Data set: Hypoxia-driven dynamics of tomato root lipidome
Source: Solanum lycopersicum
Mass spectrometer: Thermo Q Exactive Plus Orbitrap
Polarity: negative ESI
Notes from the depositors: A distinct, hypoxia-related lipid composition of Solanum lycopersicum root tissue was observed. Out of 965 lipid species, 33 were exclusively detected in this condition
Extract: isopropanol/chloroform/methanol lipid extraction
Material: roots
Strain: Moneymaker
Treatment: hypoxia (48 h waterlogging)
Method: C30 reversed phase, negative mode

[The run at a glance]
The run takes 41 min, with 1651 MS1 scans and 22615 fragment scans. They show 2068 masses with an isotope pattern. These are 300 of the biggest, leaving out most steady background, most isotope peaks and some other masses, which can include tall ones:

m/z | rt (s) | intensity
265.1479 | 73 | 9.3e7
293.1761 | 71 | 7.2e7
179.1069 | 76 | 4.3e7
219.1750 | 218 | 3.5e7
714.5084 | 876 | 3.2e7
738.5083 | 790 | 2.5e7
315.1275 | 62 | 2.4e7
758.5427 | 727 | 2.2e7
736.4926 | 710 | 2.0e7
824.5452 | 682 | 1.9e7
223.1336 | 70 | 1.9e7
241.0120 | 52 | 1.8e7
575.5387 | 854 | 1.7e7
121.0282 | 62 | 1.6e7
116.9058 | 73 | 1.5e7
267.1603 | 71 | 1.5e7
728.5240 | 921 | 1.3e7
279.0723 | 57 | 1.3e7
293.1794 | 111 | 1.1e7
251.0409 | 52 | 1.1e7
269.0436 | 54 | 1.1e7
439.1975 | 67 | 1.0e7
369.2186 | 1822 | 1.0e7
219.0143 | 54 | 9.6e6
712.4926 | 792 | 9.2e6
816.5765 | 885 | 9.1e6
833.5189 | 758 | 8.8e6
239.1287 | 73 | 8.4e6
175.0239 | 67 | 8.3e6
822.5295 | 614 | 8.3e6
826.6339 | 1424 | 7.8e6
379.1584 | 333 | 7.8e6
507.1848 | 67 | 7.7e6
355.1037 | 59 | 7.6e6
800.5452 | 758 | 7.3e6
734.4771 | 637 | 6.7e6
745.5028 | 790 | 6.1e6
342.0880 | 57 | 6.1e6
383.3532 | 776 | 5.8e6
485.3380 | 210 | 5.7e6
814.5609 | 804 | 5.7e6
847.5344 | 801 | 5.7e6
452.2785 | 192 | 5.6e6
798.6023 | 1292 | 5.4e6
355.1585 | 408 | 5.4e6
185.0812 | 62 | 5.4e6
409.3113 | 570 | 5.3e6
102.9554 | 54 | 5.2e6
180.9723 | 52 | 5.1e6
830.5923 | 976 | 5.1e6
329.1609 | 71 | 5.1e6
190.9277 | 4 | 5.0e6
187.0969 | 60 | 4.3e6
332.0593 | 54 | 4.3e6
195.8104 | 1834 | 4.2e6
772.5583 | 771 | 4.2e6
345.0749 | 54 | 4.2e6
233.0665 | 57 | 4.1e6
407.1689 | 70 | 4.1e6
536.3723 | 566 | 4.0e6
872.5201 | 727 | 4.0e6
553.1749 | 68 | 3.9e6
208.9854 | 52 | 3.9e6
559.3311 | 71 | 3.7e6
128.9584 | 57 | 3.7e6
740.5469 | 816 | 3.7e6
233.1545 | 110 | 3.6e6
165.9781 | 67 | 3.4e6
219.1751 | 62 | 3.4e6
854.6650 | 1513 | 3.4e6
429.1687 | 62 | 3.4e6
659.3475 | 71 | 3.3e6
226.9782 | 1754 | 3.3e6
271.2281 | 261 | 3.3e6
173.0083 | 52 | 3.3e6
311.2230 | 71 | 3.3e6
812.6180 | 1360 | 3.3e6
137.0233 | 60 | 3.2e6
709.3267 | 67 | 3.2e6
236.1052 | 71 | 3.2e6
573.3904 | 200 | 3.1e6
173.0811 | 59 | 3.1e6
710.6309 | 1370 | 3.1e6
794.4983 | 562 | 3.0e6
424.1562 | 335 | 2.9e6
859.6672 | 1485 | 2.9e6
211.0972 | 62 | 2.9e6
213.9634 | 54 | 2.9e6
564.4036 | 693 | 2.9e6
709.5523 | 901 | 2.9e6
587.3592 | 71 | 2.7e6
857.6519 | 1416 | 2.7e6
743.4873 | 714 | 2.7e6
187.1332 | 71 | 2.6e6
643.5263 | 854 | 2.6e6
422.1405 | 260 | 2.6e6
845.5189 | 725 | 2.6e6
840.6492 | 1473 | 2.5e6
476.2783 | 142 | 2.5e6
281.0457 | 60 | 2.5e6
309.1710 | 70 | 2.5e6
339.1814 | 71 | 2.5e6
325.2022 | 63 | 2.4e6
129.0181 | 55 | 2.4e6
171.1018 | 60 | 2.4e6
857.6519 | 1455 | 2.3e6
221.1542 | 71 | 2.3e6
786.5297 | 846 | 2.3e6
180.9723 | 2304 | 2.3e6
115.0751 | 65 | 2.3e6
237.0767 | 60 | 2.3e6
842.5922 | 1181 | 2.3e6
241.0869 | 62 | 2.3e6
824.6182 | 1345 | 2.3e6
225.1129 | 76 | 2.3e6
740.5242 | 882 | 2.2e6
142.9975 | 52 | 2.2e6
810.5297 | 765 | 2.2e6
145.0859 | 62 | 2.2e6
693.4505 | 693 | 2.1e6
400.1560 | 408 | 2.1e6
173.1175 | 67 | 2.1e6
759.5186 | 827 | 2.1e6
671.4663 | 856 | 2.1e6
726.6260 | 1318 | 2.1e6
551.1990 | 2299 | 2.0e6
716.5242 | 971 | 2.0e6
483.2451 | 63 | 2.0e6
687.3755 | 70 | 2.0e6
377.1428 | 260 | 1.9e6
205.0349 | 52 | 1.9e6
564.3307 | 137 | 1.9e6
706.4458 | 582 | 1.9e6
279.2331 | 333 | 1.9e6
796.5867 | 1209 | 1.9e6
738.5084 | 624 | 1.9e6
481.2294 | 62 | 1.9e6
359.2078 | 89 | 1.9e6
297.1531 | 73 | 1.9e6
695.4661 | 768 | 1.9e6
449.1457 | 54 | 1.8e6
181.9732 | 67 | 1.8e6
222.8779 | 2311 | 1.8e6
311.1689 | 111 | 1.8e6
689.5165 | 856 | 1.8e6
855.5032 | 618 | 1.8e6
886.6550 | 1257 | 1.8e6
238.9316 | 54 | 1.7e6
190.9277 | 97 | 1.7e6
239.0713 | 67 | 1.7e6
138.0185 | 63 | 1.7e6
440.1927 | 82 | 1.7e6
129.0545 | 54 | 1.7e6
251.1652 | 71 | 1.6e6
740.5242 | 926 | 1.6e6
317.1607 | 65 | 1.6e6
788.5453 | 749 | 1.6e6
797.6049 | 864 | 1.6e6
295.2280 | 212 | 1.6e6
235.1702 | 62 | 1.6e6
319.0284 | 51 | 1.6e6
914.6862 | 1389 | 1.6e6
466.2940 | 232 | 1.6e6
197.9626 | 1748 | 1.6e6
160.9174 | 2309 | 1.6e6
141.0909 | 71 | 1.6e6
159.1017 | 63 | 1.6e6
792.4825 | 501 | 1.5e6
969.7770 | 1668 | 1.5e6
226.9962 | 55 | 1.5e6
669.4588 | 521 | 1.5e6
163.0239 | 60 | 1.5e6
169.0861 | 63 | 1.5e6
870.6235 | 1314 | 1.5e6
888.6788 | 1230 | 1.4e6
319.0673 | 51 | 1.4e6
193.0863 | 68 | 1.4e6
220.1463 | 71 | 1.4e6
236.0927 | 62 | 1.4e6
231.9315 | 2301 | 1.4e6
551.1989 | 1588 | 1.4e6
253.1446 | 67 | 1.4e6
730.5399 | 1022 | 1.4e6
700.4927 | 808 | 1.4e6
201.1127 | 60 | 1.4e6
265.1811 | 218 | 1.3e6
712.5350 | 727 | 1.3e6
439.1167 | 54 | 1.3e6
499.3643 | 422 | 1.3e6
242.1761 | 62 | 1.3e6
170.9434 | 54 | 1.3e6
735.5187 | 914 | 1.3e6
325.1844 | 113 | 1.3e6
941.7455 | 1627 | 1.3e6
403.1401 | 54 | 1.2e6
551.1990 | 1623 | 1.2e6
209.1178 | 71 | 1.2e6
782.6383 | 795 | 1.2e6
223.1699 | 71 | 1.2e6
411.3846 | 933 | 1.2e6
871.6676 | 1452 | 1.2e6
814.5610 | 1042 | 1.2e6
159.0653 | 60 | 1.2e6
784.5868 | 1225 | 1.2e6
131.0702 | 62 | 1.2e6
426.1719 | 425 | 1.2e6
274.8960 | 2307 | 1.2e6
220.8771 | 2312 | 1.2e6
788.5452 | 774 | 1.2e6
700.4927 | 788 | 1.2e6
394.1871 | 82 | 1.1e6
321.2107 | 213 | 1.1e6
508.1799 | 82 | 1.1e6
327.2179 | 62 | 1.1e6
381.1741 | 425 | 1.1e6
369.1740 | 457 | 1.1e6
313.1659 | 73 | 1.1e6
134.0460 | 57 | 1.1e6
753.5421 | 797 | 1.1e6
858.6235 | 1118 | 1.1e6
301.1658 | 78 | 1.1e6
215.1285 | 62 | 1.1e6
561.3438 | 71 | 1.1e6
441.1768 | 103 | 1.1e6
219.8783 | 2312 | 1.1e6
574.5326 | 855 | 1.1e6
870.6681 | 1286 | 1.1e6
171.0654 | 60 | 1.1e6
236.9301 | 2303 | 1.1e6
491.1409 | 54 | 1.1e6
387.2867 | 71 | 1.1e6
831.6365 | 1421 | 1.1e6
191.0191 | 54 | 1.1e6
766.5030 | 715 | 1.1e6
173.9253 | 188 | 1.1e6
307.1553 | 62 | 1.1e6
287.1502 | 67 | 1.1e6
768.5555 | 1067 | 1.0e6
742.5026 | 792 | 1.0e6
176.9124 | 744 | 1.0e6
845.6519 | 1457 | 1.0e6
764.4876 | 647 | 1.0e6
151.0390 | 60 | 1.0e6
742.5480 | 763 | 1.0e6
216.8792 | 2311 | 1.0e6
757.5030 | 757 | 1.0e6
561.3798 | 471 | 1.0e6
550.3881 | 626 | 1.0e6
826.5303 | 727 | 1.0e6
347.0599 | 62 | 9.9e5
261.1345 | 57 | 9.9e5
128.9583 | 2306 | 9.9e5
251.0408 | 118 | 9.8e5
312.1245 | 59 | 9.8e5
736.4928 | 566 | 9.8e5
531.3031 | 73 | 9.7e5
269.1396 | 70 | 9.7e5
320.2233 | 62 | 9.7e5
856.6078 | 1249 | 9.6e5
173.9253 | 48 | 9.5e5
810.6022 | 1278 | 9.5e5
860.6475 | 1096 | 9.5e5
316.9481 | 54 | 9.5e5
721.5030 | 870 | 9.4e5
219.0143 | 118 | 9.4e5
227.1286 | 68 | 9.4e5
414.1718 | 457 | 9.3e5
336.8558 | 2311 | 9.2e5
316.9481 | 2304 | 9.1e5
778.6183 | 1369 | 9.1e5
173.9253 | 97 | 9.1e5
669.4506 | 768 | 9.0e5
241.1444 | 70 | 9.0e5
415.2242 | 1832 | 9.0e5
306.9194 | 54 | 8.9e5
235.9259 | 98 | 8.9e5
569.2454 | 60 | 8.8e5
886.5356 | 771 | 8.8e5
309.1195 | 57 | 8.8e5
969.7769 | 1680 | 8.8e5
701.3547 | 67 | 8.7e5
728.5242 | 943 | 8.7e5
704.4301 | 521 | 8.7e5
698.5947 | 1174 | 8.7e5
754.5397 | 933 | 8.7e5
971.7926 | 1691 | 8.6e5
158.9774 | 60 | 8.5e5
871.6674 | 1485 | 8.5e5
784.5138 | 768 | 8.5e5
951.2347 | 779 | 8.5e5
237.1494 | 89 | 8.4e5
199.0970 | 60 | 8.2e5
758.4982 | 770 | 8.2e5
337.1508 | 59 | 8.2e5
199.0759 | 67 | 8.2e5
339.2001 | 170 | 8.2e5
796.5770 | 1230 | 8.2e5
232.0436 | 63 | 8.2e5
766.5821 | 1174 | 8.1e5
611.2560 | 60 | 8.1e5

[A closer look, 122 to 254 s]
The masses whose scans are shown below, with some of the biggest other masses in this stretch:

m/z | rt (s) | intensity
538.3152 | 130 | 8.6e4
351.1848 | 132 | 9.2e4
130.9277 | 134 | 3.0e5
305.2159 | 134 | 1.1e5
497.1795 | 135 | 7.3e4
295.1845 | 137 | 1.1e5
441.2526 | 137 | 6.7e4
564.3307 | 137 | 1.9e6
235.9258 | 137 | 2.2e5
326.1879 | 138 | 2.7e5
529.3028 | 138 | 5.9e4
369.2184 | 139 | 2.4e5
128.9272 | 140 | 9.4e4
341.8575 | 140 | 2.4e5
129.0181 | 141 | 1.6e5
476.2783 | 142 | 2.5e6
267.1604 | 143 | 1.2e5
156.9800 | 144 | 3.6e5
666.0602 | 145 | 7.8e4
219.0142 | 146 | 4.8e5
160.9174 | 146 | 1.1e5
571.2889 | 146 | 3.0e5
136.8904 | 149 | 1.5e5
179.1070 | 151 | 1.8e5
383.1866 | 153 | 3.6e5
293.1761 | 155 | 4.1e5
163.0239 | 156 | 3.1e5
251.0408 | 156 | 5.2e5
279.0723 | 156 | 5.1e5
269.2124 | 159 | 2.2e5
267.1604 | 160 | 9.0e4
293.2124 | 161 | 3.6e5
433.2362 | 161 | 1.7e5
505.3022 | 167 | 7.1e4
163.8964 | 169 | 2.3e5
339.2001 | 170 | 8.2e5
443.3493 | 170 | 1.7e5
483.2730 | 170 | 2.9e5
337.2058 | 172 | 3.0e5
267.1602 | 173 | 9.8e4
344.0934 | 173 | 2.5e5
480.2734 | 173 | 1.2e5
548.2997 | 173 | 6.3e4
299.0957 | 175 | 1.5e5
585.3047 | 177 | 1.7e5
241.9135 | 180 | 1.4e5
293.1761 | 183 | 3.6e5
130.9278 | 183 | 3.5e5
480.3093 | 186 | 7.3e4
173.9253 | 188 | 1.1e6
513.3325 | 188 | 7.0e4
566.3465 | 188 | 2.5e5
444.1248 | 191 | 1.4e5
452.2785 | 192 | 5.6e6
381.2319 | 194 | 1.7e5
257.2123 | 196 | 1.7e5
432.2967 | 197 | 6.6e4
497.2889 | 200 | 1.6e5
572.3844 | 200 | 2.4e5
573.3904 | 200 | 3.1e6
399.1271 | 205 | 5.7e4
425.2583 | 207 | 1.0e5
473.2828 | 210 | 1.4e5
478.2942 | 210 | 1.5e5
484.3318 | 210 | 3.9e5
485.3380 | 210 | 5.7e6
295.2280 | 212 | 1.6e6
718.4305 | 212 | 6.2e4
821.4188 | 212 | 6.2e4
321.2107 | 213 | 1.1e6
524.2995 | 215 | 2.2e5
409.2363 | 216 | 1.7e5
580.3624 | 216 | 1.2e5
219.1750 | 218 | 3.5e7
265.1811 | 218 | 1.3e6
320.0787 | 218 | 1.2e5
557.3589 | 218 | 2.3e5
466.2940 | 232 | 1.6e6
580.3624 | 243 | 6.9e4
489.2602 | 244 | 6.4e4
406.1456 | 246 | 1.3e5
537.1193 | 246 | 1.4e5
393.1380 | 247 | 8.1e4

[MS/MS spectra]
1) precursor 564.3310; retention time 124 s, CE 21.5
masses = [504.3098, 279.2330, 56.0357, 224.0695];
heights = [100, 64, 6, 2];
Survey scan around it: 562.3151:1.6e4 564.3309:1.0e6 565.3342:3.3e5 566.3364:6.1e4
Level 3: LPC 18:2 | C26H50NO7P | [M+HCOO]-. Double-bond position and branching are not determined.
Assigned peaks: m/z 504.3098 C25H47NO7P- loss of C2H4O2; m/z 279.2330 C18H31O2-

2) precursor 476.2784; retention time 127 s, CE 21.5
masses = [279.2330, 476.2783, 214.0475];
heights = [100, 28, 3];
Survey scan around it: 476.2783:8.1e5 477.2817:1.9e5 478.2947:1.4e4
Likely formula C23H44NO7P ([M-H]-, ion C23H43NO7P-). Likely class: Glycerophospholipids.
Assigned peaks: m/z 476.2783 C23H43NO7P- (precursor); m/z 279.2330 C18H31O2-

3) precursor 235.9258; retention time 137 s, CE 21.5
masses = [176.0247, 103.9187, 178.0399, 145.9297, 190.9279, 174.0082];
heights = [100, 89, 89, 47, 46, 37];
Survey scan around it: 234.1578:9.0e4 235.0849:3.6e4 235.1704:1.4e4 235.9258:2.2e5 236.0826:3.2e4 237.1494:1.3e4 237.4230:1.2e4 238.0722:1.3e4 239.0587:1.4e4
Likely inorganic or metal-containing ion. A better scan would help confirm this.

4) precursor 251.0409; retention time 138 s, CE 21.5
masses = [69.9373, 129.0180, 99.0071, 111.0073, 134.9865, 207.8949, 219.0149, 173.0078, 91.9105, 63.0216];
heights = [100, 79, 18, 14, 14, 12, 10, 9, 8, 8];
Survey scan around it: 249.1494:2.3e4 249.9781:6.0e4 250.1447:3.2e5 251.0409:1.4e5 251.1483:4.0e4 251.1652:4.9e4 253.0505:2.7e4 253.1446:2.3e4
Composition C8H11O9-; not identified further.

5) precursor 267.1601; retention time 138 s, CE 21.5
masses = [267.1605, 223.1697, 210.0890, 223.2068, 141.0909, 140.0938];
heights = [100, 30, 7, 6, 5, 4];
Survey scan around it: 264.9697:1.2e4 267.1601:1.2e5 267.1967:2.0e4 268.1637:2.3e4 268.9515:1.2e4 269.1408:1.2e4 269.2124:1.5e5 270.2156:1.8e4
Composition C15H23O4-; not identified further.
Assigned peaks: m/z 267.1605 C15H23O4- (precursor); m/z 223.1697 C14H23O2- loss of CO2; m/z 210.0890 C11H14O4-•

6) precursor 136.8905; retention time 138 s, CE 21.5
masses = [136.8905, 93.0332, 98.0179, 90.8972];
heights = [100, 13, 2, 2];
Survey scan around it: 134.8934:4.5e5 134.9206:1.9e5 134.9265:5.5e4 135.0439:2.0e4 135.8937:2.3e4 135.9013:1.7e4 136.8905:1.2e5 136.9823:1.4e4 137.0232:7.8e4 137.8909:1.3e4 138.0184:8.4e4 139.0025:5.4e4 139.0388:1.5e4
Likely inorganic or metal-containing ion. A better scan would help confirm this.

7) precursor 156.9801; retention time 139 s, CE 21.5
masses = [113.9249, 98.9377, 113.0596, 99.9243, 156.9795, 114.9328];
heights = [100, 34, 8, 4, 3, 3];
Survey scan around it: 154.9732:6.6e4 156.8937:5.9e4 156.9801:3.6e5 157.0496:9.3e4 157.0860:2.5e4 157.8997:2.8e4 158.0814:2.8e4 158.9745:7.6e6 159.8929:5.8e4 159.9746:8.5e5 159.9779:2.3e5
Likely inorganic or metal-containing ion.

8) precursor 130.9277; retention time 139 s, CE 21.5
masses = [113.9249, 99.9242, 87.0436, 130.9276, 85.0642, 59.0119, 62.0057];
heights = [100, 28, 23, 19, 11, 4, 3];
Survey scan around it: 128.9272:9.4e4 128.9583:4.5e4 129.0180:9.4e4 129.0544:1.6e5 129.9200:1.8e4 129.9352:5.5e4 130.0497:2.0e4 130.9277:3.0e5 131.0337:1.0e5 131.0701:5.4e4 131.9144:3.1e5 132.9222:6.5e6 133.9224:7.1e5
Likely inorganic or metal-containing ion.

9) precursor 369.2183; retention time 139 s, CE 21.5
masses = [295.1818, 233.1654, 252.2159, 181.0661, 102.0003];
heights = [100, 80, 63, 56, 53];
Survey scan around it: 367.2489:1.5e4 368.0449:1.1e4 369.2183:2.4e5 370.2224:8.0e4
Best ion formula, uncertain: C22H29N2O3-. A better scan would help confirm this.
Assigned peaks: m/z 295.1818 C19H23N2O- loss of C3H6O2; m/z 233.1654 C14H21N2O-; m/z 181.0661 C13H9O-

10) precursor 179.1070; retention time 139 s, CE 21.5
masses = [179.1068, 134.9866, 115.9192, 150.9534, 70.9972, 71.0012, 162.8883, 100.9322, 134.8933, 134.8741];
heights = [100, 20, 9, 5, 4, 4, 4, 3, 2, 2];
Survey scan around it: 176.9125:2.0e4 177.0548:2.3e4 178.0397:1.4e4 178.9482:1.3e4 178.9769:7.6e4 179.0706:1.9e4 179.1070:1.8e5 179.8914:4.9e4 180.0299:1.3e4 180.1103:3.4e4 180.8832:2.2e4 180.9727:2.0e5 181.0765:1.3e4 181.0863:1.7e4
Likely inorganic or metal-containing ion.

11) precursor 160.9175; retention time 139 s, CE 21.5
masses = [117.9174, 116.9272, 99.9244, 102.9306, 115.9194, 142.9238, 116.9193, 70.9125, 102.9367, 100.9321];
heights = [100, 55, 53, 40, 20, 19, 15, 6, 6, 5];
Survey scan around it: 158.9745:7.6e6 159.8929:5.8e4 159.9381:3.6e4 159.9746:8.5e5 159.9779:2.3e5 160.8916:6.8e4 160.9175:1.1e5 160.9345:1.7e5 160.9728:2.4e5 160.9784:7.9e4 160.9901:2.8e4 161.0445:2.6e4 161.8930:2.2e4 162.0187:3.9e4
Likely inorganic or metal-containing ion. The spectrum may be mixed.

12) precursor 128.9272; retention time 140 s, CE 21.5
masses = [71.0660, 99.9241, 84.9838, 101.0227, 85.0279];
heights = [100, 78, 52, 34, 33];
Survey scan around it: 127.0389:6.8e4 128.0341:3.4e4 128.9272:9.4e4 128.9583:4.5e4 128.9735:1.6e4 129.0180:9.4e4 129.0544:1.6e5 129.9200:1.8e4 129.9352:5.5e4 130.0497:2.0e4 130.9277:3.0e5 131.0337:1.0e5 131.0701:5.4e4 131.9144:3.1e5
Likely inorganic or metal-containing ion. A better scan would help confirm this. The spectrum may be mixed.

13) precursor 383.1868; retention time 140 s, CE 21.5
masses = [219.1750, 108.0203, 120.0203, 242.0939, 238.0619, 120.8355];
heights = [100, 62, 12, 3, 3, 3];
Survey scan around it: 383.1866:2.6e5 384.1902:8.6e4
Best ion formula, uncertain: C23H27O5-.
Assigned peaks: m/z 219.1750 C15H23O-

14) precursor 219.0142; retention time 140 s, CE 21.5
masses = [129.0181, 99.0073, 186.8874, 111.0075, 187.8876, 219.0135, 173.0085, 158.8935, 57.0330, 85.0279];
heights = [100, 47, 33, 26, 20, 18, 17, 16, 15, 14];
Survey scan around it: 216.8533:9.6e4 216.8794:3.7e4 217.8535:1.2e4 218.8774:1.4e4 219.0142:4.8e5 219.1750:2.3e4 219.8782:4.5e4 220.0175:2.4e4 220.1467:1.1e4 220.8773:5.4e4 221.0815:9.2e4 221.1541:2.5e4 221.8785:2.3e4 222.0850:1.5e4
Best ion formula, uncertain: C7H7O8-.

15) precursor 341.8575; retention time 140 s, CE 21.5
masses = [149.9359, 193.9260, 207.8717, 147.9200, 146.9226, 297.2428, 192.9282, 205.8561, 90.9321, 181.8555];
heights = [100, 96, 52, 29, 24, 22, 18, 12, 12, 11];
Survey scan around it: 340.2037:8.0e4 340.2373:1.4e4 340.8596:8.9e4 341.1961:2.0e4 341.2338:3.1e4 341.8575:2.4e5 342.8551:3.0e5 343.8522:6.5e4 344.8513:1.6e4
Likely inorganic or metal-containing ion.

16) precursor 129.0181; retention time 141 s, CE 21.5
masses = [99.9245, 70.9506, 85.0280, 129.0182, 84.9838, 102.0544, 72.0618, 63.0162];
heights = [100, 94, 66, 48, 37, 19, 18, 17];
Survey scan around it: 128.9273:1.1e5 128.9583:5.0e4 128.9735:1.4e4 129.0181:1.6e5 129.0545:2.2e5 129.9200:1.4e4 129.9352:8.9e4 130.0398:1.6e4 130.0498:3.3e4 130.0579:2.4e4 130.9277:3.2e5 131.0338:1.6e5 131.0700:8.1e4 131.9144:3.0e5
Likely inorganic or metal-containing ion. The spectrum may be mixed.

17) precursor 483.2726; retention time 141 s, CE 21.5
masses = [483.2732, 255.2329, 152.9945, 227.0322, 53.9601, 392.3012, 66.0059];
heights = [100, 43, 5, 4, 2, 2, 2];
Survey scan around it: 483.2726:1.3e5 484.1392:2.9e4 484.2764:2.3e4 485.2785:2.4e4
Lipid: LPG 16:0 (C22H45O9P, [M-H]-).
Assigned peaks: m/z 483.2732 C22H44O9P- (precursor); m/z 255.2329 C16H31O2-; m/z 227.0322 C6H12O7P-

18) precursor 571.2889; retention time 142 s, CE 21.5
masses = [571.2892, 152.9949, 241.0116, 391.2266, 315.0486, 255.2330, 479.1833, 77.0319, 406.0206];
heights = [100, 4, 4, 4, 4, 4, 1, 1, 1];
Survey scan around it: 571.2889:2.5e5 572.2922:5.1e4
Level 3: LPI 16:0 | C25H49O12P | [M-H]-.
Assigned peaks: m/z 571.2892 C25H48O12P- (precursor); m/z 315.0486 C9H16O10P-; m/z 255.2330 C16H31O2-; m/z 241.0116 C6H10O8P-; m/z 152.9949 C3H6O5P-

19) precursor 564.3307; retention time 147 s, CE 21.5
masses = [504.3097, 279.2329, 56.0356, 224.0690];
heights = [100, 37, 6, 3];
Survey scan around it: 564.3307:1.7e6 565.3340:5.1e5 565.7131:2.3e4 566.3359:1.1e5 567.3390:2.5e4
Lipid: LPC 18:2 (C26H50NO7P, [M+HCOO]-).
Assigned peaks: m/z 504.3097 C25H47NO7P- loss of C2H4O2; m/z 279.2329 C18H31O2-

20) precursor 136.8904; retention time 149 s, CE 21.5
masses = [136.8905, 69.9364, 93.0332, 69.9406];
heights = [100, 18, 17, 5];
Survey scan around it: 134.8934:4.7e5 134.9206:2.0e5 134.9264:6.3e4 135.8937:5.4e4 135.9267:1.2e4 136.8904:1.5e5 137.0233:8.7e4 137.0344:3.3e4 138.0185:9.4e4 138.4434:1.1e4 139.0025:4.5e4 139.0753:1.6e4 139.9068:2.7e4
Likely inorganic or metal-containing ion. A better scan would help confirm this.

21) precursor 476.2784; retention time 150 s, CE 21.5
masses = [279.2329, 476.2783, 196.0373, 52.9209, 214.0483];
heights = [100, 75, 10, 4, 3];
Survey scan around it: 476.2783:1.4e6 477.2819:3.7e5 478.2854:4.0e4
Likely formula C23H44NO7P ([M-H]-, ion C23H43NO7P-). Likely class: Glycerophospholipids.
Assigned peaks: m/z 476.2783 C23H43NO7P- (precursor); m/z 279.2329 C18H31O2-; m/z 196.0373 C5H11NO5P-

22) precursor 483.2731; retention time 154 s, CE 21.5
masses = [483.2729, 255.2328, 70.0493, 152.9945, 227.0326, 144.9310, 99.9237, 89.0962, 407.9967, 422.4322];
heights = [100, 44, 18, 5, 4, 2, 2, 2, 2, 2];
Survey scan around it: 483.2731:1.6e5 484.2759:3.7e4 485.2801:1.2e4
lysophosphatidylglycerol; LPG 16:0; C22H45O9P; [M-H]-.
Assigned peaks: m/z 483.2729 C22H44O9P- (precursor); m/z 255.2328 C16H31O2-; m/z 227.0326 C6H12O7P-; m/z 89.0962 C5H13O-

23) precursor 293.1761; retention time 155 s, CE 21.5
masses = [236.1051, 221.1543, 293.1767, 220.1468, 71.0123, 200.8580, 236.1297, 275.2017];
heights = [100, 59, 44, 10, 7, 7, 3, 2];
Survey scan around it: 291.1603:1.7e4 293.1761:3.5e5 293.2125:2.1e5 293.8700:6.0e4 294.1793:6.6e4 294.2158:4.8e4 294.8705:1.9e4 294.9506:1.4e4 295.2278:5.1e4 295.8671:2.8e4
Likely formula C17H26O4 ([M-H]-, ion C17H25O4-).
Assigned peaks: m/z 293.1767 C17H25O4- (precursor); m/z 236.1051 C13H16O4-•; m/z 221.1543 C14H21O2- loss of C3H4O2
Candidates for C17H26O4 [M-H]-, with the chance of each: CC(C)(C)C1=CC(O)(CCC(=O)O)C=C(C(C)(C)C)C1=O (37%); CCOC(=O)C1=CC(O)(C(C)(C)C)C(=O)C(C(C)(C)C)=C1 (4%); (3,5-ditert-butyl-4-hydroxyphenyl) 3-hydroxypropanoate, CC(C)(C)c1cc(OC(=O)CCO)cc(C(C)(C)C)c1O (4%); none of these (55%)

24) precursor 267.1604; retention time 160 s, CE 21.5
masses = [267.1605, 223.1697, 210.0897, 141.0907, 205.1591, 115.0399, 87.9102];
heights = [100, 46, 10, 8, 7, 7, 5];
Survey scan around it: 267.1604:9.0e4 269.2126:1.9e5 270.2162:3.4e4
Composition C15H23O4-; not identified further.
Assigned peaks: m/z 267.1605 C15H23O4- (precursor); m/z 223.1697 C14H23O2- loss of CO2; m/z 210.0897 C11H14O4-•; m/z 205.1591 C14H21O- loss of CH2O3; m/z 115.0399 C5H7O3-

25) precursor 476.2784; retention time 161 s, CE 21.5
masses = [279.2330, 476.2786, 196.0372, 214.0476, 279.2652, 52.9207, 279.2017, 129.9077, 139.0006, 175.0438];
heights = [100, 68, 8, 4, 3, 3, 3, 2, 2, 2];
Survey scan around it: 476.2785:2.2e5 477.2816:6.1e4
LPE 18:2, C23H44NO7P, [M-H]-; lysophosphatidylethanolamine by its class-specific fragments.
Assigned peaks: m/z 476.2786 C23H43NO7P- (precursor); m/z 279.2330 C18H31O2-; m/z 214.0476 C5H13NO6P-; m/z 196.0372 C5H11NO5P-

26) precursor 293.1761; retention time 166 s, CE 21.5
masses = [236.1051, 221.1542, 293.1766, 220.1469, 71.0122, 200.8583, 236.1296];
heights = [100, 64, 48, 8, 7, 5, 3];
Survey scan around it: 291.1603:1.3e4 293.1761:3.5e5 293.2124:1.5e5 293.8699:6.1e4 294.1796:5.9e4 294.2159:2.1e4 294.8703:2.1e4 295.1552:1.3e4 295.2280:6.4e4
Composition C17H25O4-; not identified further.
Assigned peaks: m/z 293.1766 C17H25O4- (precursor); m/z 236.1051 C13H16O4-•; m/z 221.1542 C14H21O2- loss of C3H4O2

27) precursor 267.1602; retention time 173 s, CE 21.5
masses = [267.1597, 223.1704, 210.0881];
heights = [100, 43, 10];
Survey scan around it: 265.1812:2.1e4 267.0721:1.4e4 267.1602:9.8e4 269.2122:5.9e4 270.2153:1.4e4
Composition C15H23O4-; not identified further.
Assigned peaks: m/z 267.1597 C15H23O4- (precursor); m/z 223.1704 C14H23O2- loss of CO2

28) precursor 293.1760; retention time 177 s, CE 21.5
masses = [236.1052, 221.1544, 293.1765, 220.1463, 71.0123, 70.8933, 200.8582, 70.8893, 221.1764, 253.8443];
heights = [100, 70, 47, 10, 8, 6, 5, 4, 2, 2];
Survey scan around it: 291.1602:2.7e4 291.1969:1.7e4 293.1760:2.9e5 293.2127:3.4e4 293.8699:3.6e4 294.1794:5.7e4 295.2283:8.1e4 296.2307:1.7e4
Composition C17H25O4-; not identified further.
Assigned peaks: m/z 293.1765 C17H25O4- (precursor); m/z 236.1052 C13H16O4-•; m/z 221.1544 C14H21O2- loss of C3H4O2; m/z 220.1463 C14H20O2-•

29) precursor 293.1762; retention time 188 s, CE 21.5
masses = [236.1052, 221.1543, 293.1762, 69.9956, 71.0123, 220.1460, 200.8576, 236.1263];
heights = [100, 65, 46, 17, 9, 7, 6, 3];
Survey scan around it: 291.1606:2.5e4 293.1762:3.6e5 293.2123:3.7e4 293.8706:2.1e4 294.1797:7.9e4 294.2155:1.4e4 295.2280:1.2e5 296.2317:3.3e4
Likely formula C17H26O4 ([M-H]-, ion C17H25O4-).
Assigned peaks: m/z 293.1762 C17H25O4- (precursor); m/z 236.1052 C13H16O4-•; m/z 221.1543 C14H21O2- loss of C3H4O2
Candidates for C17H26O4 [M-H]-, with the chance of each: CC(C)(C)C1=CC(O)(CCC(=O)O)C=C(C(C)(C)C)C1=O (37%); CCOC(=O)C1=CC(O)(C(C)(C)C)C(=O)C(C(C)(C)C)=C1 (4%); (3,5-ditert-butyl-4-hydroxyphenyl) 3-hydroxypropanoate, CC(C)(C)c1cc(OC(=O)CCO)cc(C(C)(C)C)c1O (4%); none of these (55%)

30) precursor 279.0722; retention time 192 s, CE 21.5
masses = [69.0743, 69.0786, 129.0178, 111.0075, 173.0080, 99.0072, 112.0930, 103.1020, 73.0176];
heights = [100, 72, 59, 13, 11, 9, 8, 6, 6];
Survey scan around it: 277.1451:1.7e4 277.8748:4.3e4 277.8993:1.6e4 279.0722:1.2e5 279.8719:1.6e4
Best ion formula, uncertain: C10H15O9-. A better scan would help confirm this. Much of the strong signal is not assigned to this ion.

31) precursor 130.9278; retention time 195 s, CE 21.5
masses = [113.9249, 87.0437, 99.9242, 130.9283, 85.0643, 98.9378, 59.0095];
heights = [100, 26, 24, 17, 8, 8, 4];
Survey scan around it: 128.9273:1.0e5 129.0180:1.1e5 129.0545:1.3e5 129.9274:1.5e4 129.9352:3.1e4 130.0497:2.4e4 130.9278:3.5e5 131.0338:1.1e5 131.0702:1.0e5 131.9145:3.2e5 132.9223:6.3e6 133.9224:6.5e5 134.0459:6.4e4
Likely inorganic or metal-containing ion.

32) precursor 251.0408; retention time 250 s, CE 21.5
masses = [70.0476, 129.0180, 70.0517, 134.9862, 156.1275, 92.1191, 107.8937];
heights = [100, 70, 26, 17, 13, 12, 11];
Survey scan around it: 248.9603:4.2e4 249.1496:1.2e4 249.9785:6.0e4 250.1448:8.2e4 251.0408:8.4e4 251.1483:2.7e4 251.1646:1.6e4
Best ion formula, uncertain: C8H11O9-. A better scan would help confirm this. Much of the strong signal is not assigned to this ion.

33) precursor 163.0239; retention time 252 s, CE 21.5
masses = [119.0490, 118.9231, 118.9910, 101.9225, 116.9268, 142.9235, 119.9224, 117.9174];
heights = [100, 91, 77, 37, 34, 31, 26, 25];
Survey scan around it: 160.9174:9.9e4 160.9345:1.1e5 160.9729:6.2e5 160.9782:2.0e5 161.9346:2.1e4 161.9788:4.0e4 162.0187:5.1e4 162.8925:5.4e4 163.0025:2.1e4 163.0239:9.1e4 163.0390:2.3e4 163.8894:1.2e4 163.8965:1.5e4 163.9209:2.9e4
Likely inorganic or metal-containing ion. The spectrum may be mixed.

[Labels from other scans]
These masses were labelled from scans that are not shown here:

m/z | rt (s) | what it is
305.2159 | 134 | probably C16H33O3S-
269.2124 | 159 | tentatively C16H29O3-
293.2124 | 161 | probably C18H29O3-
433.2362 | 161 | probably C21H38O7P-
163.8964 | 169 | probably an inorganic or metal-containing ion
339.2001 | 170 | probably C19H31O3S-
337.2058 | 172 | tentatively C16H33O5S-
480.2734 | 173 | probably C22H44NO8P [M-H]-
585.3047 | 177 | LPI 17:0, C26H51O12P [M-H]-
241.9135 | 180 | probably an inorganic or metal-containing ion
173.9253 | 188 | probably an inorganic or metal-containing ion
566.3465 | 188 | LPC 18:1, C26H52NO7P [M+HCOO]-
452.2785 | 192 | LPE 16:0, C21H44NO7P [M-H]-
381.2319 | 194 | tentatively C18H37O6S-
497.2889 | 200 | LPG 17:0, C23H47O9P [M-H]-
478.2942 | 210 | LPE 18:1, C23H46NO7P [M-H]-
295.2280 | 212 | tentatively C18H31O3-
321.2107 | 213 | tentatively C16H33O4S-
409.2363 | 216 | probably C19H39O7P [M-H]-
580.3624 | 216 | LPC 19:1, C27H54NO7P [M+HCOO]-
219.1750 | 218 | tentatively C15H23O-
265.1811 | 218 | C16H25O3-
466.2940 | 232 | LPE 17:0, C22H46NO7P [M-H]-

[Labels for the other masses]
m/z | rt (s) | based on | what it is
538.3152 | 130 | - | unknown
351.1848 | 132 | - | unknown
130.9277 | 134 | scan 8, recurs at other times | probably an inorganic or metal-containing ion (perhaps background, or a peak's tail)
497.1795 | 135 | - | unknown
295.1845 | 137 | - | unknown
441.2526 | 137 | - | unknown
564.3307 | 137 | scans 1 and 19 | LPC 18:2, C26H50NO7P [M+HCOO]-
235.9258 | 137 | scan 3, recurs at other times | probably an inorganic or metal-containing ion (perhaps background, or a peak's tail)
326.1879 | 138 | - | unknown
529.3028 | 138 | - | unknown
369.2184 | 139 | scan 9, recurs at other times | tentatively C22H29N2O3- (perhaps background, or a peak's tail)
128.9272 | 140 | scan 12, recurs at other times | probably an inorganic or metal-containing ion (perhaps background, or a peak's tail)
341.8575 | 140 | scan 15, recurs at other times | probably an inorganic or metal-containing ion (perhaps background, or a peak's tail)
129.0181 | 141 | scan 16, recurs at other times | probably an inorganic or metal-containing ion (perhaps background, or a peak's tail)
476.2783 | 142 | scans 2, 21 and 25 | LPE 18:2, C23H44NO7P [M-H]-
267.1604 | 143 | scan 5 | C15H23O4-
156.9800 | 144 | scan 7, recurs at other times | probably an inorganic or metal-containing ion (perhaps background, or a peak's tail)
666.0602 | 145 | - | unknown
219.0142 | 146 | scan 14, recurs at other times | tentatively C7H7O8- (perhaps background, or a peak's tail)
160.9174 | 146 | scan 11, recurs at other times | probably an inorganic or metal-containing ion (perhaps background, or a peak's tail)
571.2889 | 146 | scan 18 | LPI 16:0, C25H49O12P [M-H]-
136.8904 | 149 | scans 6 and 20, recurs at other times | probably an inorganic or metal-containing ion (perhaps background, or a peak's tail)
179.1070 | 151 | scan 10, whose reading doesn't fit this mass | unknown
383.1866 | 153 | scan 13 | tentatively C23H27O5-
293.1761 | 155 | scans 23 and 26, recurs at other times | probably C17H26O4 [M-H]- (perhaps background, or a peak's tail)
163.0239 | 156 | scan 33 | probably an inorganic or metal-containing ion
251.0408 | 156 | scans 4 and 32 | probably C8H11O9-
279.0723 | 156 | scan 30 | tentatively C10H15O9- (the spectrum may be mixed)
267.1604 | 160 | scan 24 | C15H23O4-
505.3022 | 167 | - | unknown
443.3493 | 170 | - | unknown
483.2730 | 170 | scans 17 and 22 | LPG 16:0, C22H45O9P [M-H]-
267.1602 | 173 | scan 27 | C15H23O4-
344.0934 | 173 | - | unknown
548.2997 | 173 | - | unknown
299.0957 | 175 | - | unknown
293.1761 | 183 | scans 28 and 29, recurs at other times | probably C17H26O4 [M-H]- (perhaps background, or a peak's tail)
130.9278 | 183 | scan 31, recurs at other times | probably an inorganic or metal-containing ion (perhaps background, or a peak's tail)
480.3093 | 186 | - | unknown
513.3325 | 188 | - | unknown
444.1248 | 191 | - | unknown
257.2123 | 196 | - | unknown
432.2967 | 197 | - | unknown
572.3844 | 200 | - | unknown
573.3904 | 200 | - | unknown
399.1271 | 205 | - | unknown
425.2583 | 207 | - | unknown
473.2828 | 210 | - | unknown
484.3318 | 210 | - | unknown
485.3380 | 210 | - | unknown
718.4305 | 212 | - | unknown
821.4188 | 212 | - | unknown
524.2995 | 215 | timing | probably [M+HCOO]- of the molecule that gives 478.2942 (LPE 18:1)
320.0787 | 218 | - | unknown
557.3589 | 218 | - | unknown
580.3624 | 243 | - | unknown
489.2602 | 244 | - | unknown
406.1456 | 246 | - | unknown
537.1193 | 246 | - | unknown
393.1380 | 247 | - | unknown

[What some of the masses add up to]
- At 210 s, 2 masses probably come from one molecule, LPE 18:1 (C23H46NO7P): 478.2942 [M-H]- and 524.2995 [M+HCOO]-.